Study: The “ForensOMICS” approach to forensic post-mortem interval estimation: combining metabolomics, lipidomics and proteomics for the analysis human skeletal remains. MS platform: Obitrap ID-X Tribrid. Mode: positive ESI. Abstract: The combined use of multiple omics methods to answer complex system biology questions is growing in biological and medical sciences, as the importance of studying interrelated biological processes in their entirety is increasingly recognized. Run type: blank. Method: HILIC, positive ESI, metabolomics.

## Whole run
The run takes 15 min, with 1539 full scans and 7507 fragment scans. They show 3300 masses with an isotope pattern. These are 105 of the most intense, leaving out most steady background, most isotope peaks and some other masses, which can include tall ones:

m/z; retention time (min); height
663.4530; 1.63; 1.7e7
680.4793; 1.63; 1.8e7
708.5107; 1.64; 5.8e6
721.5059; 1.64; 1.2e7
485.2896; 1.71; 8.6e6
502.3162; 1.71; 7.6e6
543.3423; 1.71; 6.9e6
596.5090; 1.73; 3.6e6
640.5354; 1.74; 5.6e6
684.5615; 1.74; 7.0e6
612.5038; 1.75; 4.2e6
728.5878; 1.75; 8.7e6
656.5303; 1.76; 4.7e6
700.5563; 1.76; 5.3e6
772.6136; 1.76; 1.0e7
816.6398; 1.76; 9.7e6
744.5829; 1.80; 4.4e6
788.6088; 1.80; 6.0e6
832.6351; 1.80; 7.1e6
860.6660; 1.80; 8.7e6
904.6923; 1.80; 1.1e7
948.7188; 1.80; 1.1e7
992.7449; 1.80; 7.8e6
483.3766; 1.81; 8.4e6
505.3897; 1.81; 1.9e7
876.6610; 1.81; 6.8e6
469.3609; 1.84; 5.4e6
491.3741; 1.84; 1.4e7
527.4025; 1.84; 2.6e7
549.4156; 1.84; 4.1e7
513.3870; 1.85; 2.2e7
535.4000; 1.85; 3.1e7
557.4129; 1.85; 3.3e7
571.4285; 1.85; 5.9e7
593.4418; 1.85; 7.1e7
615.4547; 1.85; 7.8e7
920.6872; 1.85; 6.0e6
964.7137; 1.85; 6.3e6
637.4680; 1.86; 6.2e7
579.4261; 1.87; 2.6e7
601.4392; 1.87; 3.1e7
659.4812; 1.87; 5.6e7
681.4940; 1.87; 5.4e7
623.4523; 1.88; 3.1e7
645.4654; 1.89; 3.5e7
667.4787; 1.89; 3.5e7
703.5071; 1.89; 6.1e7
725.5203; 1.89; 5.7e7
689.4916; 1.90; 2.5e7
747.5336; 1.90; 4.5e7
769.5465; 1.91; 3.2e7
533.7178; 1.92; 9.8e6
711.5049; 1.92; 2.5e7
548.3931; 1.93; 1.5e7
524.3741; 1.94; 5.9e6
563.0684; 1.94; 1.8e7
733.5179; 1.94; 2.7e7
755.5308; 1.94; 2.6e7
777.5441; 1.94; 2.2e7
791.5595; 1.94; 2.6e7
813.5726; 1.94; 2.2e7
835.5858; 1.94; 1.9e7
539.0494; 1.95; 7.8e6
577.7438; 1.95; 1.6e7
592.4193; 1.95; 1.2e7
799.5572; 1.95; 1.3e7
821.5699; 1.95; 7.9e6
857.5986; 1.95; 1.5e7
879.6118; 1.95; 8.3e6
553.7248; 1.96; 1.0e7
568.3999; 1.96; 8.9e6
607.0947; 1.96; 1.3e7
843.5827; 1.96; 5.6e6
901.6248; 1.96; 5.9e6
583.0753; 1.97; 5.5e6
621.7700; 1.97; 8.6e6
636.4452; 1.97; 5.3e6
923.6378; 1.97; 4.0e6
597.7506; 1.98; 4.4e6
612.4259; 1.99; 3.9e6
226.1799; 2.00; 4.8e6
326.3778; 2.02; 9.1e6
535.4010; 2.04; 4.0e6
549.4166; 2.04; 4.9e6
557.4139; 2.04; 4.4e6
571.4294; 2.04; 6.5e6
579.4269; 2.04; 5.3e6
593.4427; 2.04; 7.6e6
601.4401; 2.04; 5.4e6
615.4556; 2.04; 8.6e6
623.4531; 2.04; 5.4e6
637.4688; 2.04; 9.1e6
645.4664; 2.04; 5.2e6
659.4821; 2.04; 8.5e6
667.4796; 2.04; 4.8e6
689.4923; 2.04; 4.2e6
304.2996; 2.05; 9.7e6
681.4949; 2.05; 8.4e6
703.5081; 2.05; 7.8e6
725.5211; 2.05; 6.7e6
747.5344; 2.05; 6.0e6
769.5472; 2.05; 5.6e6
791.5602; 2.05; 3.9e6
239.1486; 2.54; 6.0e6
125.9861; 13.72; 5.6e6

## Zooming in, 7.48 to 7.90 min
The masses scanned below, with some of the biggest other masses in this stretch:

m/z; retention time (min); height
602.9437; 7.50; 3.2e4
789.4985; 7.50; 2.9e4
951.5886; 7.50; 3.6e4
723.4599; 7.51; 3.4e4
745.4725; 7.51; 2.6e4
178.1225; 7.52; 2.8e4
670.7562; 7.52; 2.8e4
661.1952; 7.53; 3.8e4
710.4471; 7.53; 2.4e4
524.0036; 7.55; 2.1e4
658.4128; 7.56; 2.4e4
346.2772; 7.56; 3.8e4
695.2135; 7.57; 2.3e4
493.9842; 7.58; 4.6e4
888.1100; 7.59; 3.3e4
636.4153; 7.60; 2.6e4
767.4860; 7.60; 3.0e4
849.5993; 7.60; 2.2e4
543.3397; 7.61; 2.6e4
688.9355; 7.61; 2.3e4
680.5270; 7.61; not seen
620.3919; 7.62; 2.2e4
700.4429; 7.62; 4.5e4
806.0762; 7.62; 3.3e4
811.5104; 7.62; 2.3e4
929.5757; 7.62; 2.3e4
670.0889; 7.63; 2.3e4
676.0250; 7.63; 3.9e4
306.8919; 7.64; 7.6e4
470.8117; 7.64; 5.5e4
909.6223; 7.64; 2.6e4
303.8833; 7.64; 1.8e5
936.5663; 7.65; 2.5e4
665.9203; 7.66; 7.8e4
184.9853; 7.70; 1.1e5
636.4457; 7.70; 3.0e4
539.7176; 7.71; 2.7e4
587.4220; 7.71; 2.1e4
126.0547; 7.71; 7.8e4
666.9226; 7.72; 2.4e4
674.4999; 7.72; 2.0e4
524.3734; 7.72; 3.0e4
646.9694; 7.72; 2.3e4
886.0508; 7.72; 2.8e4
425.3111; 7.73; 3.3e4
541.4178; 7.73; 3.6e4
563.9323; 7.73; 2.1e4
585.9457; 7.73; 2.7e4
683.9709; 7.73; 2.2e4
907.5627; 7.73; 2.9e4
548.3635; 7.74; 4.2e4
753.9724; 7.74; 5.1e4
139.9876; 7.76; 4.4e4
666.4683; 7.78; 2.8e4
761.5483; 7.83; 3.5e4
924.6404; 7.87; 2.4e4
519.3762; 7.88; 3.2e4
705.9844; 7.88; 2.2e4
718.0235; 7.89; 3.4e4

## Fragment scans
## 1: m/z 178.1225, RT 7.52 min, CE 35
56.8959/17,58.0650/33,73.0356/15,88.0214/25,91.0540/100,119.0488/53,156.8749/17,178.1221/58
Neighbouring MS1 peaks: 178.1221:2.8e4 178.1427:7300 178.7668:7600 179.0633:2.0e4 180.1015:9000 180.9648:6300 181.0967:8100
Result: The ion is C11H16NO+.
Possible structures for C11H16NO [M]+ (probability):
  trimethyl(phenacyl)azanium, C[N+](C)(C)CC(=O)c1ccccc1, p=0.31
  not listed, p=0.69
Peak assignments:
  58.0650 C3H8N+ (loss of C8H8O)
  91.0540 C7H7+ (loss of C4H9NO)
  119.0488 C8H7O+ (loss of C3H9N)
  178.1221 C11H16NO+ precursor

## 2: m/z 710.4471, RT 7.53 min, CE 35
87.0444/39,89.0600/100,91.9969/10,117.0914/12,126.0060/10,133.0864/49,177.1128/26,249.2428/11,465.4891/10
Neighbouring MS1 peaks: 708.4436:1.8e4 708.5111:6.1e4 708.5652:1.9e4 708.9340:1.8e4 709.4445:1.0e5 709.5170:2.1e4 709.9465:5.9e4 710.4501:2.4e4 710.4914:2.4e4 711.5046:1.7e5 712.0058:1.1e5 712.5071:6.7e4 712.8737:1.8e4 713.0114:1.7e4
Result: Likely formula C31H64O16 ([M+NH4]+, ion C31H68NO16+). Likely class: Organooxygen compounds. The spectrum may be mixed.
Possible structures for C31H64O16 [M+NH4]+ (probability):
  COCCOCCOCCOCCOCCOCCOCCOCCOCCOCCOCCOCCOCCOCCOCCO, p=0.15
  OCCOCCOCCOCCOCCOCCOCCCOCCOCCOCCOCCOCCOCCOCCOCCO (in silico), p=0.03
  CC(COCCOCCOCCOCCOCCOCCOCCO)OCCOCCOCCOCCOCCOCCOCCO (in silico), p=0.03
  OCCOCCOCCOCCOCCOCCOCCOCCCOCCOCCOCCOCCOCCOCCOCCO (in silico), p=0.03
  not listed, p=0.76
Peak assignments:
  87.0444 C4H7O2+
  89.0600 C4H9O2+
  117.0914 C6H13O2+
  133.0864 C6H13O3+
  177.1128 C8H17O4+

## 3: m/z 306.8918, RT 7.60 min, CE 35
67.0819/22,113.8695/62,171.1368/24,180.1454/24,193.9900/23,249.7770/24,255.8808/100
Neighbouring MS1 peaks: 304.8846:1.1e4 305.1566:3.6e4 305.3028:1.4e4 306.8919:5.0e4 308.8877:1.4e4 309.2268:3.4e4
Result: Reads as inorganic or metal-containing ion. A better scan would help confirm this.

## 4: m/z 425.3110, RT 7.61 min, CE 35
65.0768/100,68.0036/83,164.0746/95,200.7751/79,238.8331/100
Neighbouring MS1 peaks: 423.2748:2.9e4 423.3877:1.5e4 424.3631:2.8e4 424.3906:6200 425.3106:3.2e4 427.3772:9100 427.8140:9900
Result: Ion formula probably C16H38N10NaO2+. This ion alone may not settle the call. Much of the strong signal is not assigned to this ion.

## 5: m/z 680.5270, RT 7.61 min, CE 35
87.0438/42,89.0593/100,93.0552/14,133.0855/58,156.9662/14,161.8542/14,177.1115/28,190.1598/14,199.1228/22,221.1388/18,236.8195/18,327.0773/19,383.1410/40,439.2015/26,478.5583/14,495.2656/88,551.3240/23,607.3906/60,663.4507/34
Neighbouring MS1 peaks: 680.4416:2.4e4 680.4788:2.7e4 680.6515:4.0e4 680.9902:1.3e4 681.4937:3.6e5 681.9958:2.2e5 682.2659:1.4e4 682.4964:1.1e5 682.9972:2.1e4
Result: Ion formula probably C41H71NNaO5+. This ion alone may not settle the call. Much of the strong signal is not assigned to this ion.

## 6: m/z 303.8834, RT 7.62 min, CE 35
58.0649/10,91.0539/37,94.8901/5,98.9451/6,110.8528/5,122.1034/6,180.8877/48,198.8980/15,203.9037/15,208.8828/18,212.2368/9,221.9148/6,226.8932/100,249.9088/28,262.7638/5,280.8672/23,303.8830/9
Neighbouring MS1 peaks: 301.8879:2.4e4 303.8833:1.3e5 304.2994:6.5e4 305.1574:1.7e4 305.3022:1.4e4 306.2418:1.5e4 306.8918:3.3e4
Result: Reads as inorganic or metal-containing ion.

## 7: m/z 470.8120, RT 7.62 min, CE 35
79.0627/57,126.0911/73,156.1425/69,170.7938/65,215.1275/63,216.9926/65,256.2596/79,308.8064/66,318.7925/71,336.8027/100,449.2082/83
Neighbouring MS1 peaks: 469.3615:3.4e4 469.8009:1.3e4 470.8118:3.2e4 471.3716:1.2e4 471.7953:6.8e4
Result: Reads as inorganic or metal-containing ion. A better scan would help confirm this.

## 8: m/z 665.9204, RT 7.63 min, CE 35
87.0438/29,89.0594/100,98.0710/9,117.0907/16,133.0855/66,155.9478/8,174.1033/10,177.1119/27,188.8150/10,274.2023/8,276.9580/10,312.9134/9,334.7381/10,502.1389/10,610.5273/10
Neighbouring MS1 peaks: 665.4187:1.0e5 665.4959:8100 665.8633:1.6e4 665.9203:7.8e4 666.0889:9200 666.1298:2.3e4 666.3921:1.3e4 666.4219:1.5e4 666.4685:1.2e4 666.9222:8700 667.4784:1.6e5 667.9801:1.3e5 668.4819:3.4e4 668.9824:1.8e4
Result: No confident match or formula. The spectrum may be mixed.

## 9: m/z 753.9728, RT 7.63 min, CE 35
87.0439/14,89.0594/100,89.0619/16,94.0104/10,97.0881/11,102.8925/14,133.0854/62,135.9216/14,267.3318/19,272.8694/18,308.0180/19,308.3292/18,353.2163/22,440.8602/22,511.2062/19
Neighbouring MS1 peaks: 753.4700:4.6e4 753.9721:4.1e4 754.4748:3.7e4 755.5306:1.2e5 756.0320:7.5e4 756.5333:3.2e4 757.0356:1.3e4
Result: No annotation. The spectrum may be mixed.

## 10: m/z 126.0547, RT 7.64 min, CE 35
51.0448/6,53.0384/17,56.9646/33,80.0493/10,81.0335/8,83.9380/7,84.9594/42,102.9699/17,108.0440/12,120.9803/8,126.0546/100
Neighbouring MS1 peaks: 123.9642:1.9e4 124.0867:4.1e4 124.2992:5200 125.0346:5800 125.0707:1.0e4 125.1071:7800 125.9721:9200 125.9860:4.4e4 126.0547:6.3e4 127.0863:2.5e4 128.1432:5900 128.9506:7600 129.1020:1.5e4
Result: The ion is C6H8NO2+. A better scan would help confirm this.

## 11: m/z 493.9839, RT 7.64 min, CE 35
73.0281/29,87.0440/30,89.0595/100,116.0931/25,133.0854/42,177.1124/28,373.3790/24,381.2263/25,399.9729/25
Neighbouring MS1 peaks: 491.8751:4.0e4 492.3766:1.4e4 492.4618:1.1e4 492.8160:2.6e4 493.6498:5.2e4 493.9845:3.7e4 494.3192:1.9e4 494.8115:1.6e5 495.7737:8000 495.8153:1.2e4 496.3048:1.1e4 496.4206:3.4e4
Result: Unknown. The spectrum may be mixed.

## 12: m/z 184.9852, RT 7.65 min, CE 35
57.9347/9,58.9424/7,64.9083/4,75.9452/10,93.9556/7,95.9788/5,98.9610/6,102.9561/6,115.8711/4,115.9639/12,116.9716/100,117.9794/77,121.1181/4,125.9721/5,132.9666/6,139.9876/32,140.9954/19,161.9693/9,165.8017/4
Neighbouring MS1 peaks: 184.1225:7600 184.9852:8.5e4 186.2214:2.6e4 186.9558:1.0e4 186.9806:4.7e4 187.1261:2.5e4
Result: Reads as inorganic or metal-containing ion.

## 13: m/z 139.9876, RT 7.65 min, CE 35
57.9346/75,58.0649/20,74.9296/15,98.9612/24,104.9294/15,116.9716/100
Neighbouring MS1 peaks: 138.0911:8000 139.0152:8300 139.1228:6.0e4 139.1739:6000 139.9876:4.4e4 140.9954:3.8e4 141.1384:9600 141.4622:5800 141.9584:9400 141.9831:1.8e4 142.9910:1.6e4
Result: Reads as inorganic or metal-containing ion.

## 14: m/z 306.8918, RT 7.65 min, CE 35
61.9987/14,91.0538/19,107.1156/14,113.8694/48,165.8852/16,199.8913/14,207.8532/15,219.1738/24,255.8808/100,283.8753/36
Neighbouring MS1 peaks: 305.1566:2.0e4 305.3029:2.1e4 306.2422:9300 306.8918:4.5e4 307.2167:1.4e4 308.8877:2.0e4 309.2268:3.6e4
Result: Reads as inorganic or metal-containing ion.

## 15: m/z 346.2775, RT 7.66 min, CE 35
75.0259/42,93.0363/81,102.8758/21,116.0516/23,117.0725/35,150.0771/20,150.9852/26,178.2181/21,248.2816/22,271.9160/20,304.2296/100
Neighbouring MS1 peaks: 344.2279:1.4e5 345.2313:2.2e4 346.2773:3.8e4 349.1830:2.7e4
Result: Precursor loses C3H6 to 304.2296. Formula candidates: C19H40NO2S+, score 0.09.

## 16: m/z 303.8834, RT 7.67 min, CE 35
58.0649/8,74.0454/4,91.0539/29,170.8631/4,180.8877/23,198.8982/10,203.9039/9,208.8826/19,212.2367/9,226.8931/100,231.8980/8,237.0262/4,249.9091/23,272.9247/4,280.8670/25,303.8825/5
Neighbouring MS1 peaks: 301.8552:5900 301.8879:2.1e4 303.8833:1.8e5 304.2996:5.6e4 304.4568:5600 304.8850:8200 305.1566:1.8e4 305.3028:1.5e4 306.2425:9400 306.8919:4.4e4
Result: Reads as inorganic or metal-containing ion.

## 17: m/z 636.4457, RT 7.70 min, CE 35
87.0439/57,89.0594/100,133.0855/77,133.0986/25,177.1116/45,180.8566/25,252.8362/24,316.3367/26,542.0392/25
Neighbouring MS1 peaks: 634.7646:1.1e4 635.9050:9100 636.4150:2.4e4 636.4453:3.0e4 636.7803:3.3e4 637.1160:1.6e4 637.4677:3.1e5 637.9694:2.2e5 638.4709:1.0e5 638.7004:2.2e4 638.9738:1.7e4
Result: No confident match or formula. The spectrum may be mixed.

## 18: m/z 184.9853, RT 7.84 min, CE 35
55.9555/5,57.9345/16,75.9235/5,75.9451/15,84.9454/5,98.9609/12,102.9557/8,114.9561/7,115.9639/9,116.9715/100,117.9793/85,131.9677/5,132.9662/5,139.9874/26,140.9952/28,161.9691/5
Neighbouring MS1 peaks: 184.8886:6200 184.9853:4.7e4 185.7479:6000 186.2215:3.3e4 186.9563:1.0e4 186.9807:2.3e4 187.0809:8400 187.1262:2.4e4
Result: Reads as inorganic or metal-containing ion.

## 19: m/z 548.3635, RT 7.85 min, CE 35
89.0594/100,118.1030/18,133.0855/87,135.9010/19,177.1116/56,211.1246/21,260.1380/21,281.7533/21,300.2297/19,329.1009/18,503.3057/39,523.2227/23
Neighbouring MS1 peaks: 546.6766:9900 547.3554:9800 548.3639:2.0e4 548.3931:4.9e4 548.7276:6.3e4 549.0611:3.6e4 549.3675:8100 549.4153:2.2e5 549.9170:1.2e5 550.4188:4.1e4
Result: Likely formula C24H50O12 ([M+NH4]+, ion C24H54NO12+). Likely class: Organooxygen compounds. The spectrum may be mixed.
Possible structures for C24H50O12 [M+NH4]+ (probability):
  CCOCCOCCOCCOCCOCCOCCOCCOCCOCCOCCOCCO (in silico), p=0.08
  OCCOCCOCCOCCOCCCCOCCOCCOCCOCCOCCOCCO (in silico), p=0.03
  not listed, p=0.89
Peak assignments:
  89.0594 C4H9O2+
  133.0855 C6H13O3+
  177.1116 C8H17O4+
  300.2297 C20H30NO+
  503.3057 C22H47O12+ (loss of C2H7N)

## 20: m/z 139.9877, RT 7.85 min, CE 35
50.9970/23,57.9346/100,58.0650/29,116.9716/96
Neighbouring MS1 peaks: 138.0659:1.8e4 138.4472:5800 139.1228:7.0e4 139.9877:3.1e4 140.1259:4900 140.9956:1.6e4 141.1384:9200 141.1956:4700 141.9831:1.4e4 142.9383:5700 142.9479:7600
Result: Reads as inorganic or metal-containing ion.

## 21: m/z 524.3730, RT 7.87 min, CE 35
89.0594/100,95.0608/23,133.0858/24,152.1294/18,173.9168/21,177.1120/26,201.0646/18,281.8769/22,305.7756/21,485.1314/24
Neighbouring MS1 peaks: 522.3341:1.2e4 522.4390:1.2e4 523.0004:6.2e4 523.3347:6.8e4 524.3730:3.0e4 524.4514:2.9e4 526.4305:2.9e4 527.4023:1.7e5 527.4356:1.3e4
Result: Unknown.

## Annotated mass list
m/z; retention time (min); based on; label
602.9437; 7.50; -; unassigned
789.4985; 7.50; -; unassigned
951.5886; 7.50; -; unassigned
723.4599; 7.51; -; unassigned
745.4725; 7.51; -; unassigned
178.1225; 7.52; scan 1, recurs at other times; C11H16NO+ (perhaps background, or a peak's tail)
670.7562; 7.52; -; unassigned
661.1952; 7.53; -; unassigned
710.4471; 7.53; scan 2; probably C31H64O16 [M+NH4]+ (the spectrum may be mixed)
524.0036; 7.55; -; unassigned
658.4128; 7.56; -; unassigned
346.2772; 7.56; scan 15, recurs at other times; unassigned (perhaps background, or a peak's tail)
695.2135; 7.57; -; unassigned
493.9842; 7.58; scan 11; unassigned
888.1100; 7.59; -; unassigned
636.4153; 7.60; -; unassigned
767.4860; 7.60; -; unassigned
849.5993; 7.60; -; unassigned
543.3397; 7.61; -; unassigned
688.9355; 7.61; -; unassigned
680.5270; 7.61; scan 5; tentatively C41H71NNaO5+ (the spectrum may be mixed) (not in the survey scan, so doubtful)
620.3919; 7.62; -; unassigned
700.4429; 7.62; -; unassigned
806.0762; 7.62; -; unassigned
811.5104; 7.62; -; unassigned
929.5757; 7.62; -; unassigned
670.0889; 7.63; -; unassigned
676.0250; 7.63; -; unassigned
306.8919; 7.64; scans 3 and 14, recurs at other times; probably an inorganic or metal-containing ion (perhaps background, or a peak's tail)
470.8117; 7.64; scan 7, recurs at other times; probably an inorganic or metal-containing ion (perhaps background, or a peak's tail)
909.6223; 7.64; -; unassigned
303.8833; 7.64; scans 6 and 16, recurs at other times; probably an inorganic or metal-containing ion (perhaps background, or a peak's tail)
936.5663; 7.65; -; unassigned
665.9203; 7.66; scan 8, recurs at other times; unassigned (perhaps background, or a peak's tail)
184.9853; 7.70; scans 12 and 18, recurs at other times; probably an inorganic or metal-containing ion (perhaps background, or a peak's tail)
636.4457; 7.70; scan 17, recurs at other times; unassigned (perhaps background, or a peak's tail)
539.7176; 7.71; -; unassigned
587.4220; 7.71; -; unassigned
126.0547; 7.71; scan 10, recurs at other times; probably C6H8NO2+ (perhaps background, or a peak's tail)
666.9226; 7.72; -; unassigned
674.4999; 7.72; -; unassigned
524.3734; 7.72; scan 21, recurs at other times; unassigned (perhaps background, or a peak's tail)
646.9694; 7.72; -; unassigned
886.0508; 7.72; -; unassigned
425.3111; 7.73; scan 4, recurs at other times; tentatively C16H38N10NaO2+ (the spectrum may be mixed) (perhaps background, or a peak's tail)
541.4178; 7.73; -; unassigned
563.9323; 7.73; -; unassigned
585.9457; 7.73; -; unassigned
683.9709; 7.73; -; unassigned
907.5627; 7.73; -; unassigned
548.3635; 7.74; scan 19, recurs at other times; probably C24H50O12 [M+NH4]+ (the spectrum may be mixed) (perhaps background, or a peak's tail)
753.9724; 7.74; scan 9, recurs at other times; unassigned (perhaps background, or a peak's tail)
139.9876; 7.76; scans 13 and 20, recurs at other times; probably an inorganic or metal-containing ion (perhaps background, or a peak's tail)
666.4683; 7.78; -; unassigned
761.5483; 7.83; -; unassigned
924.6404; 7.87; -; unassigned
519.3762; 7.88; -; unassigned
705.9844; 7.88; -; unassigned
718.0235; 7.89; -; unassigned